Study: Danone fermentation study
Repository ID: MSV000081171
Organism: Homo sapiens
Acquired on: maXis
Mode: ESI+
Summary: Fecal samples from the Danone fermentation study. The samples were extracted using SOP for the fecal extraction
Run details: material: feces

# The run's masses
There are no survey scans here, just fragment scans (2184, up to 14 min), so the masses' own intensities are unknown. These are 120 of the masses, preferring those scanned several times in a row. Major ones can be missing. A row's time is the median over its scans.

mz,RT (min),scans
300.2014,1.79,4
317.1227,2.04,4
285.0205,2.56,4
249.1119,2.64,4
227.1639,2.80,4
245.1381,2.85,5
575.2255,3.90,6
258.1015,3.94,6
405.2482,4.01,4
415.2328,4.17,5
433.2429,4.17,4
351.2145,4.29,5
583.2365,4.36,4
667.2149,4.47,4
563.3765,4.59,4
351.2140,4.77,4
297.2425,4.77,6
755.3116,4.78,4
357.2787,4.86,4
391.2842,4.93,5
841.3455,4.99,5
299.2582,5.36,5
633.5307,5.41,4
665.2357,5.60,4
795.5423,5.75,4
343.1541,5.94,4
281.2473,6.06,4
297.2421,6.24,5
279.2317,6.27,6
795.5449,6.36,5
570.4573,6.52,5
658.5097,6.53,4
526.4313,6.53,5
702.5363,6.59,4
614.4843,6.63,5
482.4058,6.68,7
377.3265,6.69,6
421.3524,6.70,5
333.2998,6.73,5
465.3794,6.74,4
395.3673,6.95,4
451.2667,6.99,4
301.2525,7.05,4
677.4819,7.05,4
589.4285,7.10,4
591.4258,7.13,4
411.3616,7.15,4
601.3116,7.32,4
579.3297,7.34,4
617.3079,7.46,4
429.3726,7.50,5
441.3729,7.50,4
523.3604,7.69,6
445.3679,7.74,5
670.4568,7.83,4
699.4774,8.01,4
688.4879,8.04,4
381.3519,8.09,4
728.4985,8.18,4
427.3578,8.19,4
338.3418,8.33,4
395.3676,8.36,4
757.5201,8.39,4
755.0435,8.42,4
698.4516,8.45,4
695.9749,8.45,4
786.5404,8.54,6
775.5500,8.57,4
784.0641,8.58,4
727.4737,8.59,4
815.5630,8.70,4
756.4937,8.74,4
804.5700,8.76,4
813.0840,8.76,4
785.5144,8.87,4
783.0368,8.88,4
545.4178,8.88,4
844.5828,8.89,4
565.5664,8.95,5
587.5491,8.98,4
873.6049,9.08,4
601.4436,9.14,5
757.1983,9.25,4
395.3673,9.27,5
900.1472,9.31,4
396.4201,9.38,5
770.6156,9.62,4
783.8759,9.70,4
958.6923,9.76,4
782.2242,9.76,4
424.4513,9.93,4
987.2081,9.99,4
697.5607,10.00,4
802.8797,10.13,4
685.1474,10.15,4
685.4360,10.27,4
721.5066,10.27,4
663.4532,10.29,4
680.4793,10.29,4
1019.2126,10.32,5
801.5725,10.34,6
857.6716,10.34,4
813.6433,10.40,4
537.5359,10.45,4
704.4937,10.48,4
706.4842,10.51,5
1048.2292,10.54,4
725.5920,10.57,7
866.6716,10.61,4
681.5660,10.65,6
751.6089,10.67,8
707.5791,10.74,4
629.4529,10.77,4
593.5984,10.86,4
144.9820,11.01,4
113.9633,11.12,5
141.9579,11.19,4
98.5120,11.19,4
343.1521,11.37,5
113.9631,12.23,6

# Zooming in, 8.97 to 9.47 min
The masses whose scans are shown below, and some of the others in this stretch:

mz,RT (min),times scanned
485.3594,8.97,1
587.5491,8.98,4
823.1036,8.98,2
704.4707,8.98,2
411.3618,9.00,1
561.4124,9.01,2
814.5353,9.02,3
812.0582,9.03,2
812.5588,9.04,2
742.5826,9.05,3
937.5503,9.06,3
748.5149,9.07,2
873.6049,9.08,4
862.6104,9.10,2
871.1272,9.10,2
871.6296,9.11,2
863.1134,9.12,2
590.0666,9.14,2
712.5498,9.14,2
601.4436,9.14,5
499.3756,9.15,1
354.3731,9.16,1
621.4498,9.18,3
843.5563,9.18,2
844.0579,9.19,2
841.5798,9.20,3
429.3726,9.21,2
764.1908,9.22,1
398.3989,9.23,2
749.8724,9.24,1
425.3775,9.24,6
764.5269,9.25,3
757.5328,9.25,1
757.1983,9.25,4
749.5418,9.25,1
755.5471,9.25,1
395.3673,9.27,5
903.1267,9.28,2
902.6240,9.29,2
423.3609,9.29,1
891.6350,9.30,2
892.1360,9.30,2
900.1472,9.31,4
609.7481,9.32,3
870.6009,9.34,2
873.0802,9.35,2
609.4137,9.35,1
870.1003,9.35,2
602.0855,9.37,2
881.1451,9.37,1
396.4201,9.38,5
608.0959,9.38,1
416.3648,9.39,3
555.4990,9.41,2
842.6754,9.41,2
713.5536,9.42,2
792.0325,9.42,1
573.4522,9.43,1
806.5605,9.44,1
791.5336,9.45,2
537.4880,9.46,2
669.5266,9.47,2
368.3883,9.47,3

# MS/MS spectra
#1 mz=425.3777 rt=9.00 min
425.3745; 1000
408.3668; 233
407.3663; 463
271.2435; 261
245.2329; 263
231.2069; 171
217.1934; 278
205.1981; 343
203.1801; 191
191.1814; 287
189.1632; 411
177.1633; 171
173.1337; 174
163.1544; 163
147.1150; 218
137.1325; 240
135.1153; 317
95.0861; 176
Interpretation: Composition C30H49O+; not identified further.

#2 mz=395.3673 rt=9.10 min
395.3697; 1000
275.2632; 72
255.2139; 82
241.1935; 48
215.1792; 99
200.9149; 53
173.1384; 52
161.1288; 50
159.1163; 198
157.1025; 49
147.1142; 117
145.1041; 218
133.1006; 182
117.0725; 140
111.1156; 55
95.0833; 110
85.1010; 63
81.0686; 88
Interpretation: Low-mass fragments fit 173.1384 C7H17N4O+, 159.1163 C12H15+, 133.1006 C10H13+, 111.1156 C8H15+, 85.1010 C6H13+. No confident formula. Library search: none.

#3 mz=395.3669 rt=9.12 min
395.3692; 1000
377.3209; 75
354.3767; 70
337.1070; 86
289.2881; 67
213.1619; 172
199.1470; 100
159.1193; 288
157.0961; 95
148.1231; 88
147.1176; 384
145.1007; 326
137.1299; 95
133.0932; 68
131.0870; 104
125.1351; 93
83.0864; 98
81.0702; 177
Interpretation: Low-mass fragments fit 145.1007 C11H13+, 81.0702 C6H9+. No confident formula. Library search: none.

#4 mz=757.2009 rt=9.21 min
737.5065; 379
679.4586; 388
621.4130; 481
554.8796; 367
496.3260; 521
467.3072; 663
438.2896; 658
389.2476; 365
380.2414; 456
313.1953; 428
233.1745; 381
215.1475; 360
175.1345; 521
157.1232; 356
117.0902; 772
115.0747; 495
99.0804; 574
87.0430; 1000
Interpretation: Low-mass fragments fit 99.0804 C6H11O+, 87.0430 C4H7O2+. No confident formula. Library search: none.

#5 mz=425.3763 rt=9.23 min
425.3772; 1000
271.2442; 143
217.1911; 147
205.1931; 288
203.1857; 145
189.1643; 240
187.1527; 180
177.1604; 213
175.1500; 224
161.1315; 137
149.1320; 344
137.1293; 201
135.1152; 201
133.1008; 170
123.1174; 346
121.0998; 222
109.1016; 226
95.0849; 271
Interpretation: Composition C30H49O+; not identified further.

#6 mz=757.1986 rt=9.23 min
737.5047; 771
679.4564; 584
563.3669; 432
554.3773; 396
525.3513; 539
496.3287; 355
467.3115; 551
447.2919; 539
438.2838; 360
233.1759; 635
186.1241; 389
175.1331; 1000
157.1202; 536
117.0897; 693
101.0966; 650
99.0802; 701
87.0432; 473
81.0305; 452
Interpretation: Low-mass fragments fit 101.0966 C6H13O+, 87.0432 C4H7O2+. No confident formula. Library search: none.

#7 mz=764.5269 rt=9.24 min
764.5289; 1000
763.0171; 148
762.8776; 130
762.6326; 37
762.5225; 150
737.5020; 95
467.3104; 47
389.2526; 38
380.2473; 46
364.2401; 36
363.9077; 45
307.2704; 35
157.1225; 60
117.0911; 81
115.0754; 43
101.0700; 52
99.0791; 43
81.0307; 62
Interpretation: Low-mass fragments fit 157.1225 C9H17O2+, 117.0911 C6H13O2+, 115.0754 C6H11O2+, 101.0700 C4H9N2O+. No confident formula. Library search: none.

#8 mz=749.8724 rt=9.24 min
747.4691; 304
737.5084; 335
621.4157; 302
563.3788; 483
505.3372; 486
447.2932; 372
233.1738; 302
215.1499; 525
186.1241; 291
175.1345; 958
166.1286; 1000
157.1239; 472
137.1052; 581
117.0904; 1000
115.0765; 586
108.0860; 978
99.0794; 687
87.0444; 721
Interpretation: Low-mass fragments fit 87.0444 C4H7O2+. No confident formula. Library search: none.

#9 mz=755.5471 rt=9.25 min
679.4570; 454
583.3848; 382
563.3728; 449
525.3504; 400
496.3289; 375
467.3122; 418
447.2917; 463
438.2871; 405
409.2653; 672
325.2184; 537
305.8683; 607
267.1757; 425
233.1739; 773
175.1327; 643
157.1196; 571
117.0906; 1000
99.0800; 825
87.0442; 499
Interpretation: Low-mass fragments fit 87.0442 C4H7O2+. No confident formula. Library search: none.

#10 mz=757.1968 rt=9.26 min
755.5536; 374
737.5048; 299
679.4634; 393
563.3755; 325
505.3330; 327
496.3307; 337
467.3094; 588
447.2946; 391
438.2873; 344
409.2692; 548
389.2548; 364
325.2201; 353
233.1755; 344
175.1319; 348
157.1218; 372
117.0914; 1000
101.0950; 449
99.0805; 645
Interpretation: Low-mass fragments fit 117.0914 C6H13O2+, 99.0805 C6H11O+. No confident formula. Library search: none.

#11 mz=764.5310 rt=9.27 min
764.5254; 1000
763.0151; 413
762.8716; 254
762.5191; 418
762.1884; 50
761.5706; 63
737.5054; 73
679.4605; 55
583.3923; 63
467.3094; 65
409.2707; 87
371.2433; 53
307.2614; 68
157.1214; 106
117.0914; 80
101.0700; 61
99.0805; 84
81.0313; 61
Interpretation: Low-mass fragments fit 117.0914 C6H13O2+, 101.0700 C4H9N2O+, 99.0805 C6H11O+. No confident formula. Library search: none.

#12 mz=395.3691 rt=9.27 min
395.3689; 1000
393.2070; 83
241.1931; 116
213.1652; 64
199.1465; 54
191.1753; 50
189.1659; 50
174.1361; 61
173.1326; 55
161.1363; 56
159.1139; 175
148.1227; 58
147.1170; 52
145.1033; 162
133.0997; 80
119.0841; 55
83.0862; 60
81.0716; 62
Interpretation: Ion formula probably C29H47+. A better scan would help confirm this.

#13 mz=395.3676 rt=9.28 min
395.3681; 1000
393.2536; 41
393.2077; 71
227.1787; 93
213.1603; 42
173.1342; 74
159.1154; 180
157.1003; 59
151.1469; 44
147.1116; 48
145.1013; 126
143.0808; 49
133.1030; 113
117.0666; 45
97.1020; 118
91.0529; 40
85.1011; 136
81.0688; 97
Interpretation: Composition C29H47+; not identified further.

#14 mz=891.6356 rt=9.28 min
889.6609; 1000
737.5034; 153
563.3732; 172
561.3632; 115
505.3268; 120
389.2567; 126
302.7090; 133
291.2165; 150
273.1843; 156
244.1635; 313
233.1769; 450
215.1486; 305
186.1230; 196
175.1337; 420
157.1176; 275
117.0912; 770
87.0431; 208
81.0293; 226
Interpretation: Low-mass fragments fit 117.0912 C6H13O2+, 87.0431 C4H7O2+. No confident formula. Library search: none.

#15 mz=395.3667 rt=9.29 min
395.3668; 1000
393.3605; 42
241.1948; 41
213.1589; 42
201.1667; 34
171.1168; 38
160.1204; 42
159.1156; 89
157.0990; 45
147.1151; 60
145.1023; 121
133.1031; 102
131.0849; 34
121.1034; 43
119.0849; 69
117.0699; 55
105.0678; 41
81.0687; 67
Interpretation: Ion formula probably C29H47+. A better scan would help confirm this.

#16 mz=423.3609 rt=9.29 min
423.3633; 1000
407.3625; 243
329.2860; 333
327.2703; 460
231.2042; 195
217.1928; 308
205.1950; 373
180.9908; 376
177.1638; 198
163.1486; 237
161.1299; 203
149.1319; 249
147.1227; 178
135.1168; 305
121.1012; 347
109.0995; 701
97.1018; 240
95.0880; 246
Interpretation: Ion formula probably C30H47O+.

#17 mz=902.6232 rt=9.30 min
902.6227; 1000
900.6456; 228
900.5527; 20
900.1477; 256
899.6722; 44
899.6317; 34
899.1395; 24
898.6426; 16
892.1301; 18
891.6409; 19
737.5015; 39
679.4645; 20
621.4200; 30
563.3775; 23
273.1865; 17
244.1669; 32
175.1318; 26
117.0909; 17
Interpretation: Low-mass fragments fit 117.0909 C6H13O2+. No confident formula. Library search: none.

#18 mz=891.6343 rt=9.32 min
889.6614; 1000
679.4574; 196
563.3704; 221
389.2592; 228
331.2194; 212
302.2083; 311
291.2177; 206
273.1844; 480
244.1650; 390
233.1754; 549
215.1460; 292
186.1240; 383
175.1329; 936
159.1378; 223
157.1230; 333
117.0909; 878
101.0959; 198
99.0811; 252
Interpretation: Low-mass fragments fit 159.1378 C9H19O2+, 117.0909 C6H13O2+, 99.0811 C6H11O+. No confident formula. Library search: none.

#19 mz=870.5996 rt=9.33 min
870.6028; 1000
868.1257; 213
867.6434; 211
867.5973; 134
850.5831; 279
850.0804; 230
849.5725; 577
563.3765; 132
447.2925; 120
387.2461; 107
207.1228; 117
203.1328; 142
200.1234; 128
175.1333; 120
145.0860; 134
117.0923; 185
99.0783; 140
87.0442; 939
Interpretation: Low-mass fragments fit 145.0860 C7H13O3+, 87.0442 C4H7O2+. No confident formula. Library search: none.

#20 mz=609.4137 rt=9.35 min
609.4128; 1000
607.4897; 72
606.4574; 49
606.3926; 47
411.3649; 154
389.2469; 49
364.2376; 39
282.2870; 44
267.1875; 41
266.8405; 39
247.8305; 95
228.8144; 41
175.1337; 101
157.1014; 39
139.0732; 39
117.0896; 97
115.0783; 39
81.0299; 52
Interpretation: Low-mass fragments fit 157.1014 C12H13+. No confident formula. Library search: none.

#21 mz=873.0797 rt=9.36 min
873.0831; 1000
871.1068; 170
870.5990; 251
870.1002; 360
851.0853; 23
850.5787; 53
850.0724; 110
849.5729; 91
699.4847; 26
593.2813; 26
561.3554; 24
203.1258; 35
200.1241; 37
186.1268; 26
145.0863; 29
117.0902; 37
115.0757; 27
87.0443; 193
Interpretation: Low-mass fragments fit 145.0863 C7H13O3+, 115.0757 C6H11O2+, 87.0443 C4H7O2+. No confident formula. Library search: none.

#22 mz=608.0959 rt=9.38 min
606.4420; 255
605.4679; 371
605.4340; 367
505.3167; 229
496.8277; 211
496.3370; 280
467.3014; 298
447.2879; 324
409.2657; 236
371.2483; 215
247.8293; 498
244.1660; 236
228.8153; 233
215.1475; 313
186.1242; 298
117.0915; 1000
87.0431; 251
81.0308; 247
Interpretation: Low-mass fragments fit 117.0915 C6H13O2+, 87.0431 C4H7O2+. No confident formula. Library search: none.

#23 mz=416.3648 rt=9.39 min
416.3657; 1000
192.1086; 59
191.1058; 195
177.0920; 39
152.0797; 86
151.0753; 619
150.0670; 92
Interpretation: Ranked ion formulas (unconfirmed): C24H51NO2P+, score 0.17. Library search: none.

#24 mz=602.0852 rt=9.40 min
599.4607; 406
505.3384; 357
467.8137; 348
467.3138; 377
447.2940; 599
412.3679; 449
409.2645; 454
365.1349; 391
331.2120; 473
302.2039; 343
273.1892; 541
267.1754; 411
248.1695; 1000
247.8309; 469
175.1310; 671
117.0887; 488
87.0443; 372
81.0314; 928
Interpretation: Low-mass fragments fit 87.0443 C4H7O2+. No confident formula. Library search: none.

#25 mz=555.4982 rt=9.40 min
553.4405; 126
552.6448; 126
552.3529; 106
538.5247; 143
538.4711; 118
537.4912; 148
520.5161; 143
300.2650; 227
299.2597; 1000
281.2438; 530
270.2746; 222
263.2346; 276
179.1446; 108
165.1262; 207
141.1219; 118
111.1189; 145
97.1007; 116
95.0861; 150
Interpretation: Ion formula probably C34H67O5+.

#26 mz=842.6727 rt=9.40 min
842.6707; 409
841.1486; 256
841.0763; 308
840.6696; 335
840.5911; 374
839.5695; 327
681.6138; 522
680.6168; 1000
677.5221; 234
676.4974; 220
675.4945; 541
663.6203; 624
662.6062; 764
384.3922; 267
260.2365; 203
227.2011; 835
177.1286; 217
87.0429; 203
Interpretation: Probably HexCer 42:2;O4, C48H91NO10, as [M+H]+.

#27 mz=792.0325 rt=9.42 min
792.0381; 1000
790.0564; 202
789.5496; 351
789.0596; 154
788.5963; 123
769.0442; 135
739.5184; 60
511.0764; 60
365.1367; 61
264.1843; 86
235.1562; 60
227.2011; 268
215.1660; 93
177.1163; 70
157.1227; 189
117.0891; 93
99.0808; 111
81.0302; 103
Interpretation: Low-mass fragments fit 157.1227 C9H17O2+, 99.0808 C6H11O+. No confident formula. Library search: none.

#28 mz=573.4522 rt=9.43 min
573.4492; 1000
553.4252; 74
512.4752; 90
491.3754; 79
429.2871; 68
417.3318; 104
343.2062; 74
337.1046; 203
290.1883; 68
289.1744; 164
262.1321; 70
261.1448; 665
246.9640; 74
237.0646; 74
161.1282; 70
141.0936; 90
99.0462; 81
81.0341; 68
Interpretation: Ion formula probably C36H61O5+. A better scan would help confirm this.

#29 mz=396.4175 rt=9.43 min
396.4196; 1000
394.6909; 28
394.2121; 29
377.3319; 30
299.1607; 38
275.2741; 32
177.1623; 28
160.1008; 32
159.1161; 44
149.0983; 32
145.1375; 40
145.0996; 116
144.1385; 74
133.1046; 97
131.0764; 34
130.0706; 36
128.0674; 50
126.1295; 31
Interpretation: Ion formula probably C26H54NO+. A better scan would help confirm this.

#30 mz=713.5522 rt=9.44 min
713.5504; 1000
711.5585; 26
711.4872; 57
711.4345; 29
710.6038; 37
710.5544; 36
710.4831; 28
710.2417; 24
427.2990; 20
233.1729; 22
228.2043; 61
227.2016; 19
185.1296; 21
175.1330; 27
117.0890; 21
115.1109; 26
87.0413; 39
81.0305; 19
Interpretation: No confident formula. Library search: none.

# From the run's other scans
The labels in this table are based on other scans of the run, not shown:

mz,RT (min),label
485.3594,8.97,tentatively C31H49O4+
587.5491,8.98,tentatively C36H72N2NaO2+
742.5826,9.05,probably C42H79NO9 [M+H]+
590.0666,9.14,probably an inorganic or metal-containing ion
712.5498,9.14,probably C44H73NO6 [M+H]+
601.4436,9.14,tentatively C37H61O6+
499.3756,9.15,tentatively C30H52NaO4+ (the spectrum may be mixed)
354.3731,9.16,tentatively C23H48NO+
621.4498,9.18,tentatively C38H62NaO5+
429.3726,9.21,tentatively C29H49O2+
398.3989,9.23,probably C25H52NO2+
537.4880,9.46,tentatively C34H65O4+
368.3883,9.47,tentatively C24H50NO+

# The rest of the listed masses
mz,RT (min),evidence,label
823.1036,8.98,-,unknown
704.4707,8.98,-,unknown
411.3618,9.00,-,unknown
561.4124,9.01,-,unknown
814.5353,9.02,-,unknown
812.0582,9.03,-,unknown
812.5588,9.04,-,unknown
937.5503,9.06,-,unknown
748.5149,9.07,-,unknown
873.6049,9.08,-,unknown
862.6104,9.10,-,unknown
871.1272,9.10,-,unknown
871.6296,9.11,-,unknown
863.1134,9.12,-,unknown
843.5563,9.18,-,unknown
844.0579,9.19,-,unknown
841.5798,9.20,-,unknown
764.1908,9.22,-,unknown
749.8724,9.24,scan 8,unknown
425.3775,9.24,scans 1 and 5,probably C30H49O+
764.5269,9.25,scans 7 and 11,unknown
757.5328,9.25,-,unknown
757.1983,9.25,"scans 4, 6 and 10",unknown
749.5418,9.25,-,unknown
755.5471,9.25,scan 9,unknown
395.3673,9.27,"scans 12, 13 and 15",tentatively C29H47+
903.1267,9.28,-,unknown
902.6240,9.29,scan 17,unknown
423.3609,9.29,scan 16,tentatively C30H47O+
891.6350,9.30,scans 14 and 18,unknown
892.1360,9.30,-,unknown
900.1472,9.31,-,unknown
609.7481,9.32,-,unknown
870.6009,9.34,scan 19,unknown
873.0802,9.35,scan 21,unknown
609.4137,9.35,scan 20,unknown
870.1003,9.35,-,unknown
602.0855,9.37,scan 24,unknown
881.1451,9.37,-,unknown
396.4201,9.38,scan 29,tentatively C26H54NO+
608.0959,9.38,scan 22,unknown
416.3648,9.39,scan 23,unknown
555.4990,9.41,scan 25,tentatively C34H67O5+
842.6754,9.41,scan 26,"likely HexCer 42:2;O4, C48H91NO10 [M+H]+"
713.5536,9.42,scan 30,unknown
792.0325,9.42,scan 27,unknown
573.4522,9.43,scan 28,tentatively C36H61O5+
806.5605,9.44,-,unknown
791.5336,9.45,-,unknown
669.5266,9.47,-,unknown